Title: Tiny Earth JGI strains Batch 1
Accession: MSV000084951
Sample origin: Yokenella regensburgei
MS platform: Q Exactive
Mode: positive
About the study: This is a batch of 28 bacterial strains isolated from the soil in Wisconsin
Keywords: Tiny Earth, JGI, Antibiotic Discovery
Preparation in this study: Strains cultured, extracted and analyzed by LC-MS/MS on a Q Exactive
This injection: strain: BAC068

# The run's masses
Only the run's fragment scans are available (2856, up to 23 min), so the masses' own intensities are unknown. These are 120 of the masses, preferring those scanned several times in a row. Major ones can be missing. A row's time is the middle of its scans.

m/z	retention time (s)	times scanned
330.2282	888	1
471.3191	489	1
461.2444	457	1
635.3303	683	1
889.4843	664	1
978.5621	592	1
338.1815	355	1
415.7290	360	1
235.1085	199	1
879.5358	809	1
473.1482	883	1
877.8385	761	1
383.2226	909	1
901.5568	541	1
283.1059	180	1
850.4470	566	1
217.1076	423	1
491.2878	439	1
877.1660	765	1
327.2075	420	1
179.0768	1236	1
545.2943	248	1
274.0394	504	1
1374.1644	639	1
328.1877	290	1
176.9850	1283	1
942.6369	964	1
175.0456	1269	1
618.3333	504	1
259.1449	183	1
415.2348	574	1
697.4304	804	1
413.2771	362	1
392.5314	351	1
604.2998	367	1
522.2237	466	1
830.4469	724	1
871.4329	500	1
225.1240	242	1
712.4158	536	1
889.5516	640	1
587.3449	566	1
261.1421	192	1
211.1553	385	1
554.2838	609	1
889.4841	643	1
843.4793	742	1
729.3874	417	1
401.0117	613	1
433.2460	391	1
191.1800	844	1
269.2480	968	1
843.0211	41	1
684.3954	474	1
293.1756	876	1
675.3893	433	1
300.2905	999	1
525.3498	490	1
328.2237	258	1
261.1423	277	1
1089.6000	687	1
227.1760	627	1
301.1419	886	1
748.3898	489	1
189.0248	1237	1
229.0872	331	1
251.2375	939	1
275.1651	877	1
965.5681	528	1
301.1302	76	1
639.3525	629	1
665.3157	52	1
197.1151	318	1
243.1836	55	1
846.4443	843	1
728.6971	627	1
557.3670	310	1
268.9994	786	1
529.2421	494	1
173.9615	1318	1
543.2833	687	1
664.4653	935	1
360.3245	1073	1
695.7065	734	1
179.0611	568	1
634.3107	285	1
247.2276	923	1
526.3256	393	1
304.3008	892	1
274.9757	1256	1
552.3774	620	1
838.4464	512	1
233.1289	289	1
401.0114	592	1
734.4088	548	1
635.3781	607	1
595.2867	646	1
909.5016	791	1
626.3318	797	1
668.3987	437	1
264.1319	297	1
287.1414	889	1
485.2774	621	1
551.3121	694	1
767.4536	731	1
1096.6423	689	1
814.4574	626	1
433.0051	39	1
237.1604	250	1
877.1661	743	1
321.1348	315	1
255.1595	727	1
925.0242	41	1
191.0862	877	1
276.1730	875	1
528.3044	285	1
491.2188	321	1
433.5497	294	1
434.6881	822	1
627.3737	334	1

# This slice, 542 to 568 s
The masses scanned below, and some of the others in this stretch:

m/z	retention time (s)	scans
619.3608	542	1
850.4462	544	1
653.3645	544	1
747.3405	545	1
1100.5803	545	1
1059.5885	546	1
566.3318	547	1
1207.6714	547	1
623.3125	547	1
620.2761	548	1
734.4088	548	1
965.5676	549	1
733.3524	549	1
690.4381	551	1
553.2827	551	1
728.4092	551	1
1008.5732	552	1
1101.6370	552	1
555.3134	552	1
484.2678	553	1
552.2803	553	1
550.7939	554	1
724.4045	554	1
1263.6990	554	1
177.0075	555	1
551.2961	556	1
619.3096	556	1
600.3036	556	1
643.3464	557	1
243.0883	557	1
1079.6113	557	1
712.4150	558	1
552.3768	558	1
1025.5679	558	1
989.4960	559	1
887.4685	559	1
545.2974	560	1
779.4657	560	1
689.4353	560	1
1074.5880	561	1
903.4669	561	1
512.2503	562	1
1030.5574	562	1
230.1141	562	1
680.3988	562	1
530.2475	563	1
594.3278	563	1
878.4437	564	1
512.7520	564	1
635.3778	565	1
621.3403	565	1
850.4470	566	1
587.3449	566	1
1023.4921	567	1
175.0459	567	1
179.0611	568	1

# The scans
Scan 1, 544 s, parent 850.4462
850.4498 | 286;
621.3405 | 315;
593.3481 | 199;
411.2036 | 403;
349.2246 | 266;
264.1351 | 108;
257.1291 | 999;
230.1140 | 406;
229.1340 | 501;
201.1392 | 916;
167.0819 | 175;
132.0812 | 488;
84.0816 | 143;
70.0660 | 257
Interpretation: Tentative composition C42H60N9O10+. Confidence 0.59.
Assigned peaks:
70.0660 C4H8N+
84.0816 C5H10N+
132.0812 C9H10N+
167.0819 C8H11N2O2+
201.1392 C13H17N2+
229.1340 C14H17N2O+
230.1140 C9H16N3O4+
257.1291 C15H17N2O2+
264.1351 C13H18N3O3+
349.2246 C18H29N4O3+
850.4498 precursor

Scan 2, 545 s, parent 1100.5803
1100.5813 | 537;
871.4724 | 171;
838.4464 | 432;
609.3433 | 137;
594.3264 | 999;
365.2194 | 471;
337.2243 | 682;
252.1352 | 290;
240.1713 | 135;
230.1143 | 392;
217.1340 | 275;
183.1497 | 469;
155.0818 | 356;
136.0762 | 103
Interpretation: Composition C55H78N11O13+; not identified further. Confidence 0.98.
Assigned peaks:
136.0762 C8H10NO+
155.0818 C7H11N2O2+
183.1497 C10H19N2O+
217.1340 C13H17N2O+
230.1143 C9H16N3O4+
240.1713 C12H22N3O2+
252.1352 C12H18N3O3+
1100.5813 precursor

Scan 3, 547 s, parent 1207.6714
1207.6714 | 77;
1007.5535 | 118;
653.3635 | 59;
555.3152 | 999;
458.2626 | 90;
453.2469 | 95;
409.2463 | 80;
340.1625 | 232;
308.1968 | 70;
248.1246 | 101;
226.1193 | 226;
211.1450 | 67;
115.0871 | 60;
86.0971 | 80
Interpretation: Tentative composition C54H91N14O17+. Some main peaks are unassigned, so the spectrum may be mixed.

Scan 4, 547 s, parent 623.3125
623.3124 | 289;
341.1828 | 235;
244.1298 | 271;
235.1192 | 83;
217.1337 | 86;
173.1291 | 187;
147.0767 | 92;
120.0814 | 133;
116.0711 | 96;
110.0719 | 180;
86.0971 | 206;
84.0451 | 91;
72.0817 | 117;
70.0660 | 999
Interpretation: Fragments with one fitting formula: 173.1291 C8H17N2O2+, 147.0767 C5H11N2O3+, 120.0814 C8H10N+, 116.0711 C5H10NO2+, 110.0719 C5H8N3+, 86.0971 C5H12N+, 84.0451 C4H6NO+.

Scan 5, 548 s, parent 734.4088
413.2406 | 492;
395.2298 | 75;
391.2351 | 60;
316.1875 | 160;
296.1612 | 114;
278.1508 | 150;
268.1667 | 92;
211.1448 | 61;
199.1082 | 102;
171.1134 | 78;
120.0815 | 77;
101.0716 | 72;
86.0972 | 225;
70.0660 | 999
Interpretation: Tentative composition C35H56N7O10+. Confidence 0.59.
Assigned peaks:
70.0660 C4H8N+
86.0972 C5H12N+
101.0716 C4H9N2O+
120.0815 C8H10N+
171.1134 C8H15N2O2+
199.1082 C9H15N2O3+
211.1448 C11H19N2O2+
268.1667 C13H22N3O3+
278.1508 C14H20N3O3+
296.1612 C14H22N3O4+
316.1875 C14H26N3O5+

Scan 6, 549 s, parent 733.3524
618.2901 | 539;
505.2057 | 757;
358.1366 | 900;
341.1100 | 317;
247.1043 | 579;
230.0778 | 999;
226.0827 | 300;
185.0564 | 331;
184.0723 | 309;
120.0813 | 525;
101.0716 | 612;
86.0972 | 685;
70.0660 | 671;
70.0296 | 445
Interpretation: Fragments with one fitting formula: 120.0813 C8H10N+, 101.0716 C4H9N2O+, 86.0972 C5H12N+.

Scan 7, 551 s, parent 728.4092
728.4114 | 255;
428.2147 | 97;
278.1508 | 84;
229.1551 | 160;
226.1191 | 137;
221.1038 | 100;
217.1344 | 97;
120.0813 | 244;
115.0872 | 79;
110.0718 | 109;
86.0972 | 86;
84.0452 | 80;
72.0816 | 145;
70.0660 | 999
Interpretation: Fragments with one fitting formula: 120.0813 C8H10N+, 115.0872 C5H11N2O+, 110.0718 C5H8N3+, 86.0972 C5H12N+, 84.0452 C4H6NO+.

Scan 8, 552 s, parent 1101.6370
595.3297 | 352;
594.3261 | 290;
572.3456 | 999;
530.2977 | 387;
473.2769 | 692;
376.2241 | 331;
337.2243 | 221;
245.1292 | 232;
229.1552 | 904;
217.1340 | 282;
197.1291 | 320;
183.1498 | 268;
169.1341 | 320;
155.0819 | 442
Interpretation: Fragments with one fitting formula: 169.1341 C9H17N2O+, 155.0819 C7H11N2O2+.

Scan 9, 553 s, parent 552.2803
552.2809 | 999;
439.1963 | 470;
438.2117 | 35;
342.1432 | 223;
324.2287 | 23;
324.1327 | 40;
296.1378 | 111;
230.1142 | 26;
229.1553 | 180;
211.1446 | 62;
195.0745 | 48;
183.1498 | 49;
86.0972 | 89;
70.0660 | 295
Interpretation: Tentative composition C27H39N5NaO6+. Confidence 0.61.
Assigned peaks:
70.0660 C4H8N+
86.0972 C5H12N+
183.1498 C10H19N2O+
195.0745 C7H12N2NaO3+
211.1446 C11H19N2O2+
229.1553 C11H21N2O3+
230.1142 C9H16N3O4+
296.1378 C15H19N3NaO2+
324.1327 C16H19N3NaO3+
324.2287 C17H30N3O3+
342.1432 C16H21N3NaO4+
438.2117 C21H29N5NaO4+
439.1963 C21H28N4NaO5+
552.2809 precursor

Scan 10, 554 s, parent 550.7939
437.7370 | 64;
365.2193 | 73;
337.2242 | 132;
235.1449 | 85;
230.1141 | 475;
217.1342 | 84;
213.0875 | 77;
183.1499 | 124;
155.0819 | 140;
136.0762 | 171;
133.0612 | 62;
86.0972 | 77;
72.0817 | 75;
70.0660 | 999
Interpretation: Fragments with one fitting formula: 155.0819 C7H11N2O2+, 136.0762 C8H10NO+, 86.0972 C5H12N+.

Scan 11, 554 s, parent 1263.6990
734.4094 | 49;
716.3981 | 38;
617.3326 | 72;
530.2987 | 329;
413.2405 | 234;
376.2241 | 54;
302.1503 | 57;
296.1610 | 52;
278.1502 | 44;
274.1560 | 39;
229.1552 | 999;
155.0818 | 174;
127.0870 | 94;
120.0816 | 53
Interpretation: Fragments with one fitting formula: 155.0818 C7H11N2O2+, 127.0870 C6H11N2O+, 120.0816 C8H10N+.

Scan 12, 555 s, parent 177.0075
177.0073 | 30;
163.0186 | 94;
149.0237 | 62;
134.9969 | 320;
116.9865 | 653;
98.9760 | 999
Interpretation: Reads as calcium adduct ion (CaC4H9O5+). Confidence 0.91.

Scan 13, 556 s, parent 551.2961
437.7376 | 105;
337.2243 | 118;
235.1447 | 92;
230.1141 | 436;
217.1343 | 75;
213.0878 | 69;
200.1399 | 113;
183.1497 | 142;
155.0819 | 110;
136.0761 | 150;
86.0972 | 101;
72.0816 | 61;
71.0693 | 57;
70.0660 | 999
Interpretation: Fragments with one fitting formula: 155.0819 C7H11N2O2+, 136.0761 C8H10NO+, 86.0972 C5H12N+.

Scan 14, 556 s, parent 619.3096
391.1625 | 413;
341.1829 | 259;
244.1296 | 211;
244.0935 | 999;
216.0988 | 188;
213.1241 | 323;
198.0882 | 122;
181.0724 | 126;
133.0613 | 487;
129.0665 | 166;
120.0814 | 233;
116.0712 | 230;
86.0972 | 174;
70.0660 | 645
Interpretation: Tentative composition C29H43N6O9+. The call may need more than this one scan. Confidence 0.53.
Assigned peaks:
70.0660 C4H8N+
86.0972 C5H12N+
116.0712 C5H10NO2+
120.0814 C8H10N+
129.0665 C5H9N2O2+
133.0613 C4H9N2O3+
181.0724 C7H9N4O2+
198.0882 C8H12N3O3+
213.1241 C10H17N2O3+
216.0988 C8H14N3O4+
244.0935 C9H14N3O5+
244.1296 C10H18N3O4+
391.1625 C18H23N4O6+

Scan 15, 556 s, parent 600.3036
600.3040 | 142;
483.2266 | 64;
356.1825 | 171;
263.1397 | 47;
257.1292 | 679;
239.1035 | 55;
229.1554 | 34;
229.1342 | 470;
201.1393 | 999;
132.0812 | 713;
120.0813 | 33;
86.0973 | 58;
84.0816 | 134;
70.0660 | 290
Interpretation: Ion C30H42N5O8+, likely [M+H]+ of C30H41N5O8; structure open. Confidence 0.76.
Assigned peaks:
70.0660 C4H8N+
84.0816 C5H10N+
86.0973 C5H12N+
132.0812 C9H10N+
201.1393 C13H17N2+
229.1342 C14H17N2O+
239.1035 C11H15N2O4+
257.1292 C15H17N2O2+
263.1397 C14H19N2O3+
356.1825 C16H26N3O6+
483.2266 C25H31N4O6+
600.3040 precursor

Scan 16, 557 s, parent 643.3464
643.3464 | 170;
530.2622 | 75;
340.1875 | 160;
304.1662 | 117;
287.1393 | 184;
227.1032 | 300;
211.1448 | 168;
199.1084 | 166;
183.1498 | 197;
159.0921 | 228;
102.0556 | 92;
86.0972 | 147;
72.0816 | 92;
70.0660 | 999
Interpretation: Ion C32H47N6O8+, likely [M+H]+ of C32H46N6O8; structure open. Confidence 0.74.
Assigned peaks:
70.0660 C4H8N+
72.0816 C4H10N+
86.0972 C5H12N+
102.0556 C4H8NO2+
159.0921 C10H11N2+
183.1498 C10H19N2O+
199.1084 C9H15N2O3+
211.1448 C11H19N2O2+
227.1032 C10H15N2O4+
287.1393 C16H19N2O3+
304.1662 C16H22N3O3+
340.1875 C16H26N3O5+
530.2622 C26H36N5O7+
643.3464 precursor

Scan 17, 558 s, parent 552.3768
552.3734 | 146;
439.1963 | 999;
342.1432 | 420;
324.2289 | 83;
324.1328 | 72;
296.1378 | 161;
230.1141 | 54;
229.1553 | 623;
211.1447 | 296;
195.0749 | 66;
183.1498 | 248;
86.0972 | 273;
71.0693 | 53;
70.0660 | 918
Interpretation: Ion C28H50N5O6+, likely [M+H]+ of C28H49N5O6; structure open. Confidence 0.98.
Assigned peaks:
70.0660 C4H8N+
86.0972 C5H12N+
183.1498 C10H19N2O+
211.1447 C11H19N2O2+
229.1553 C11H21N2O3+
230.1141 C9H16N3O4+
296.1378 C14H20N2O5+•
324.2289 C17H30N3O3+
552.3734 precursor
Possible structures for C28H49N5O6 [M+H]+ (probability):
CCC(C)C(N)C(=O)N1CCCC1C(=O)NC(C(=O)N1CCCC1C(=O)NC(C(=O)O)C(C)CC)C(C)CC (in silico), p=0.16
CC(C)CC(N)C(=O)N1CCCC1C(=O)NC(CC(C)C)C(=O)N1CCCC1C(=O)NC(CC(C)C)C(=O)O, p=0.08
none of these, p=0.76

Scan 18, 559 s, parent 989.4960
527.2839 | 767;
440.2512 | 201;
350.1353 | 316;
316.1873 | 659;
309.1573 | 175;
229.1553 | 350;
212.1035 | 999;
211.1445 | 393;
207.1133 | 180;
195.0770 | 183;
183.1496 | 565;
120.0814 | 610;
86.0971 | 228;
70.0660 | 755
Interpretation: Fragments with one fitting formula: 120.0814 C8H10N+, 86.0971 C5H12N+.

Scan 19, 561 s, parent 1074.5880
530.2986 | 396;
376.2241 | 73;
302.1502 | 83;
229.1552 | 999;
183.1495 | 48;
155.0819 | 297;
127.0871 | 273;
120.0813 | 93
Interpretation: Fragments with one fitting formula: 155.0819 C7H11N2O2+, 127.0871 C6H11N2O+, 120.0813 C8H10N+.

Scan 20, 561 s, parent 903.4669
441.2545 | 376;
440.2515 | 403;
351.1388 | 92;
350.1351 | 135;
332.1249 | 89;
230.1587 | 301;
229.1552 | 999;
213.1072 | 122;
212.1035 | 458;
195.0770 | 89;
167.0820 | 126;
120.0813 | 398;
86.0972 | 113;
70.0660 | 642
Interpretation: Tentatively CCC(C)C(NC(=O)C1CCCN1C(=O)C(CC(N)=O)NC(=O)C1CCCN1C(=O)C(NC(=O)C(CC(=O)O)NC(=O)C(CO)NC(=O)C(N)Cc1ccccc1)C(C)CC)C(=O)O or a related isomer (C42H63N9O13, [M+H]+). What was isolated is the M+1 isotope of that ion. Confidence 0.50.

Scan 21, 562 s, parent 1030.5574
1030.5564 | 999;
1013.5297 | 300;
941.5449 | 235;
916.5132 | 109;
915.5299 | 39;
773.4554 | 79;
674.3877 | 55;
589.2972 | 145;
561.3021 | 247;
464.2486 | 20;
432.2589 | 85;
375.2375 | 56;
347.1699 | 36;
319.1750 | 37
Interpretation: Tentative composition C46H77N11NaO14+. Confidence 0.69.
Assigned peaks:
915.5299 C42H72N10NaO11+
941.5449 C44H74N10NaO11+
1013.5297 C46H74N10NaO14+
1030.5564 precursor

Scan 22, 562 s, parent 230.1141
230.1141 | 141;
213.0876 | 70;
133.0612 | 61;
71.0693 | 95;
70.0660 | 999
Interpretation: Tentatively prolylasparagine, NC(=O)CC(NC(=O)C1CCCN1)C(=O)O or a related isomer (C9H15N3O4, [M+H]+). Confidence 0.69.
Assigned peaks:
70.0660 C4H8N+
133.0612 C4H9N2O3+
213.0876 C9H13N2O4+
230.1141 precursor

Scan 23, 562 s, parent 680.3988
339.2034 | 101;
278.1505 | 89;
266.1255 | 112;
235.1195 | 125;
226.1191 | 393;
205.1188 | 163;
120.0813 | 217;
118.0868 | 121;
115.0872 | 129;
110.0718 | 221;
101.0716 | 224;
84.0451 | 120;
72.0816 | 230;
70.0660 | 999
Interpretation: Fragments with one fitting formula: 120.0813 C8H10N+, 118.0868 C5H12NO2+, 115.0872 C5H11N2O+, 110.0718 C5H8N3+, 101.0716 C4H9N2O+, 84.0451 C4H6NO+.

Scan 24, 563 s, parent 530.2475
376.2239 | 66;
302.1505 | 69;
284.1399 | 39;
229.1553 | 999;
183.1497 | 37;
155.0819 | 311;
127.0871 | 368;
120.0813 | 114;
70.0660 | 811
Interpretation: Fragments with one fitting formula: 155.0819 C7H11N2O2+, 127.0871 C6H11N2O+, 120.0813 C8H10N+.

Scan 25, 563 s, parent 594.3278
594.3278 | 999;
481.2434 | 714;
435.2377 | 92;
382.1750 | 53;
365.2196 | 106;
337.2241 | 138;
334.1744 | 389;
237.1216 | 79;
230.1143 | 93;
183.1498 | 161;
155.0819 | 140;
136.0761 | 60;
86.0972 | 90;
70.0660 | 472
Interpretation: Tentative composition C30H45N5NaO6+. Confidence 0.56.
Assigned peaks:
70.0660 C4H8N+
86.0972 C5H12N+
136.0761 C8H10NO+
155.0819 C7H11N2O2+
183.1498 C10H19N2O+
230.1143 C9H16N3O4+
237.1216 C10H18N2NaO3+
337.2241 C17H29N4O3+
365.2196 C18H29N4O4+
382.1750 C19H25N3NaO4+
435.2377 C23H32N4NaO3+
481.2434 C24H34N4NaO5+
594.3278 precursor

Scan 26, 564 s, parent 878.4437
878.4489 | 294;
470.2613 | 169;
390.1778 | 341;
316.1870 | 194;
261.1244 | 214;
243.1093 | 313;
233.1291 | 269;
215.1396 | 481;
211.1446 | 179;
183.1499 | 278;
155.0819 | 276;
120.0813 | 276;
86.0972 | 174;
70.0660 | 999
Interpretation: Ion C43H60N9O11+, likely [M+H]+ of C43H59N9O11; structure open. Confidence 0.75.
Assigned peaks:
70.0660 C4H8N+
86.0972 C5H12N+
120.0813 C8H10N+
155.0819 C7H11N2O2+
183.1499 C10H19N2O+
211.1446 C11H19N2O2+
215.1396 C10H19N2O3+
233.1291 C13H17N2O2+
261.1244 C14H17N2O3+
878.4489 precursor

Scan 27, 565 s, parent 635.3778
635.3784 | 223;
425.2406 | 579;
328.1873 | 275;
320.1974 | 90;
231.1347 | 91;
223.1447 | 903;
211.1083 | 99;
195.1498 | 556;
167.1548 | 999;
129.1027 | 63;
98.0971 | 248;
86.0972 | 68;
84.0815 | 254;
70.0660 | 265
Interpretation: Ion C31H51N6O8+, likely [M+H]+ of C31H50N6O8; structure open. Confidence 0.83.
Assigned peaks:
70.0660 C4H8N+
84.0815 C5H10N+
86.0972 C5H12N+
98.0971 C6H12N+
129.1027 C6H13N2O+
167.1548 C10H19N2+
195.1498 C11H19N2O+
211.1083 C10H15N2O3+
223.1447 C12H19N2O2+
231.1347 C10H19N2O4+
320.1974 C17H26N3O3+
328.1873 C15H26N3O5+
425.2406 C20H33N4O6+
635.3784 precursor

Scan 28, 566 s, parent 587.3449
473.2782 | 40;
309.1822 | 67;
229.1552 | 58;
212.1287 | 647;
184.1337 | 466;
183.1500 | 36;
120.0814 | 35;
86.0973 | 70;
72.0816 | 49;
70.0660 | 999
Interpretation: Ion C31H47N4O7+, likely [M+H]+ of C31H46N4O7; structure open. Confidence 0.79.
Assigned peaks:
70.0660 C4H8N+
72.0816 C4H10N+
86.0973 C5H12N+
184.1337 C10H18NO2+
212.1287 C11H18NO3+
229.1552 C11H21N2O3+
309.1822 C16H25N2O4+
473.2782 C25H37N4O5+

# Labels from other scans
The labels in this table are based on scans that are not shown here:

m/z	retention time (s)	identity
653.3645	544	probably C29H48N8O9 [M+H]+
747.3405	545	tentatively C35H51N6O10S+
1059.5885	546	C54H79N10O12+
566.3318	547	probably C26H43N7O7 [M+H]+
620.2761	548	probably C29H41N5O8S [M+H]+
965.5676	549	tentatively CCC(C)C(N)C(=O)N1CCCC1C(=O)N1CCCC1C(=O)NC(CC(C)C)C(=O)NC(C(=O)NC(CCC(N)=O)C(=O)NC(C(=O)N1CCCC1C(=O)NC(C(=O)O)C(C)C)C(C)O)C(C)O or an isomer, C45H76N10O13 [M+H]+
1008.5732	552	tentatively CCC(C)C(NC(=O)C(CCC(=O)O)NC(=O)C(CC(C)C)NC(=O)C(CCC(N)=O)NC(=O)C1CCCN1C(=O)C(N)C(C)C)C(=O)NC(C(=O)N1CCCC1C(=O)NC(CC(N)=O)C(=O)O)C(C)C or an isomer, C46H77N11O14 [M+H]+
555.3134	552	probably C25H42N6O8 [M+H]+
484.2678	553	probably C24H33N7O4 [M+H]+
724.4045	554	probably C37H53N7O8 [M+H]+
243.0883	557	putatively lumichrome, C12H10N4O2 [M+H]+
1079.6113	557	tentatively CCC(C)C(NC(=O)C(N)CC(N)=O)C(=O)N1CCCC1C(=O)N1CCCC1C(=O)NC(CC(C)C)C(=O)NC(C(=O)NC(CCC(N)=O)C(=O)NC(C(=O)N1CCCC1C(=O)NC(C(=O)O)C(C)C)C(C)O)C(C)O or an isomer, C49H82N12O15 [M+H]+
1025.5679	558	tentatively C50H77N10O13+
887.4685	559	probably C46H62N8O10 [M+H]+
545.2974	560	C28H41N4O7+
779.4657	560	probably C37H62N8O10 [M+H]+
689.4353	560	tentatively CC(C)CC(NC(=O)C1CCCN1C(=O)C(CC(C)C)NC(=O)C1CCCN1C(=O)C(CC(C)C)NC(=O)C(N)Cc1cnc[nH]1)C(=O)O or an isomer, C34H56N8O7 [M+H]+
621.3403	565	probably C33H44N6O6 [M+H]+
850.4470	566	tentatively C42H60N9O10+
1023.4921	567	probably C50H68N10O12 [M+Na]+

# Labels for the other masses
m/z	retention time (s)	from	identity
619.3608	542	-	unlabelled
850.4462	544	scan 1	tentatively C42H60N9O10+
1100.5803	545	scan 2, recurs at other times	C55H78N11O13+ (perhaps background, or a peak's tail)
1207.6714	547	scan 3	tentatively C54H91N14O17+ (the spectrum may be mixed)
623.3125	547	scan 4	unlabelled
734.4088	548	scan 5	tentatively C35H56N7O10+
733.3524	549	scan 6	unlabelled
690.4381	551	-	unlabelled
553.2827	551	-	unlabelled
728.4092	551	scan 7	unlabelled
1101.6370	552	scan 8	unlabelled
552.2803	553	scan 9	tentatively C27H39N5NaO6+
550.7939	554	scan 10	unlabelled
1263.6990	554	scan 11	unlabelled
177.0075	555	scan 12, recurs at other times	probably a calcium adduct ion (perhaps background, or a peak's tail)
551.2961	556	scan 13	unlabelled
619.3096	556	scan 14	tentatively C29H43N6O9+
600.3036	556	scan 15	probably C30H41N5O8 [M+H]+
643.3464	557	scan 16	probably C32H46N6O8 [M+H]+
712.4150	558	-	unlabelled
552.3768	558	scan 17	probably C28H49N5O6 [M+H]+
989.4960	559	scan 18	unlabelled
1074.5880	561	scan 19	unlabelled
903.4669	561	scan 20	perhaps an isotope peak of C42H64N9O13+
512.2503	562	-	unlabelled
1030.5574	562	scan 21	tentatively C46H77N11NaO14+
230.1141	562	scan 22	tentatively prolylasparagine or an isomer, C9H15N3O4 [M+H]+
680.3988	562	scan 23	unlabelled
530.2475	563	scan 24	unlabelled
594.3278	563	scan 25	tentatively C30H45N5NaO6+
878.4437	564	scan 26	probably C43H59N9O11 [M+H]+
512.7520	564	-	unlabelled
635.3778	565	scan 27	probably C31H50N6O8 [M+H]+
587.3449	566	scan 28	probably C31H46N4O7 [M+H]+
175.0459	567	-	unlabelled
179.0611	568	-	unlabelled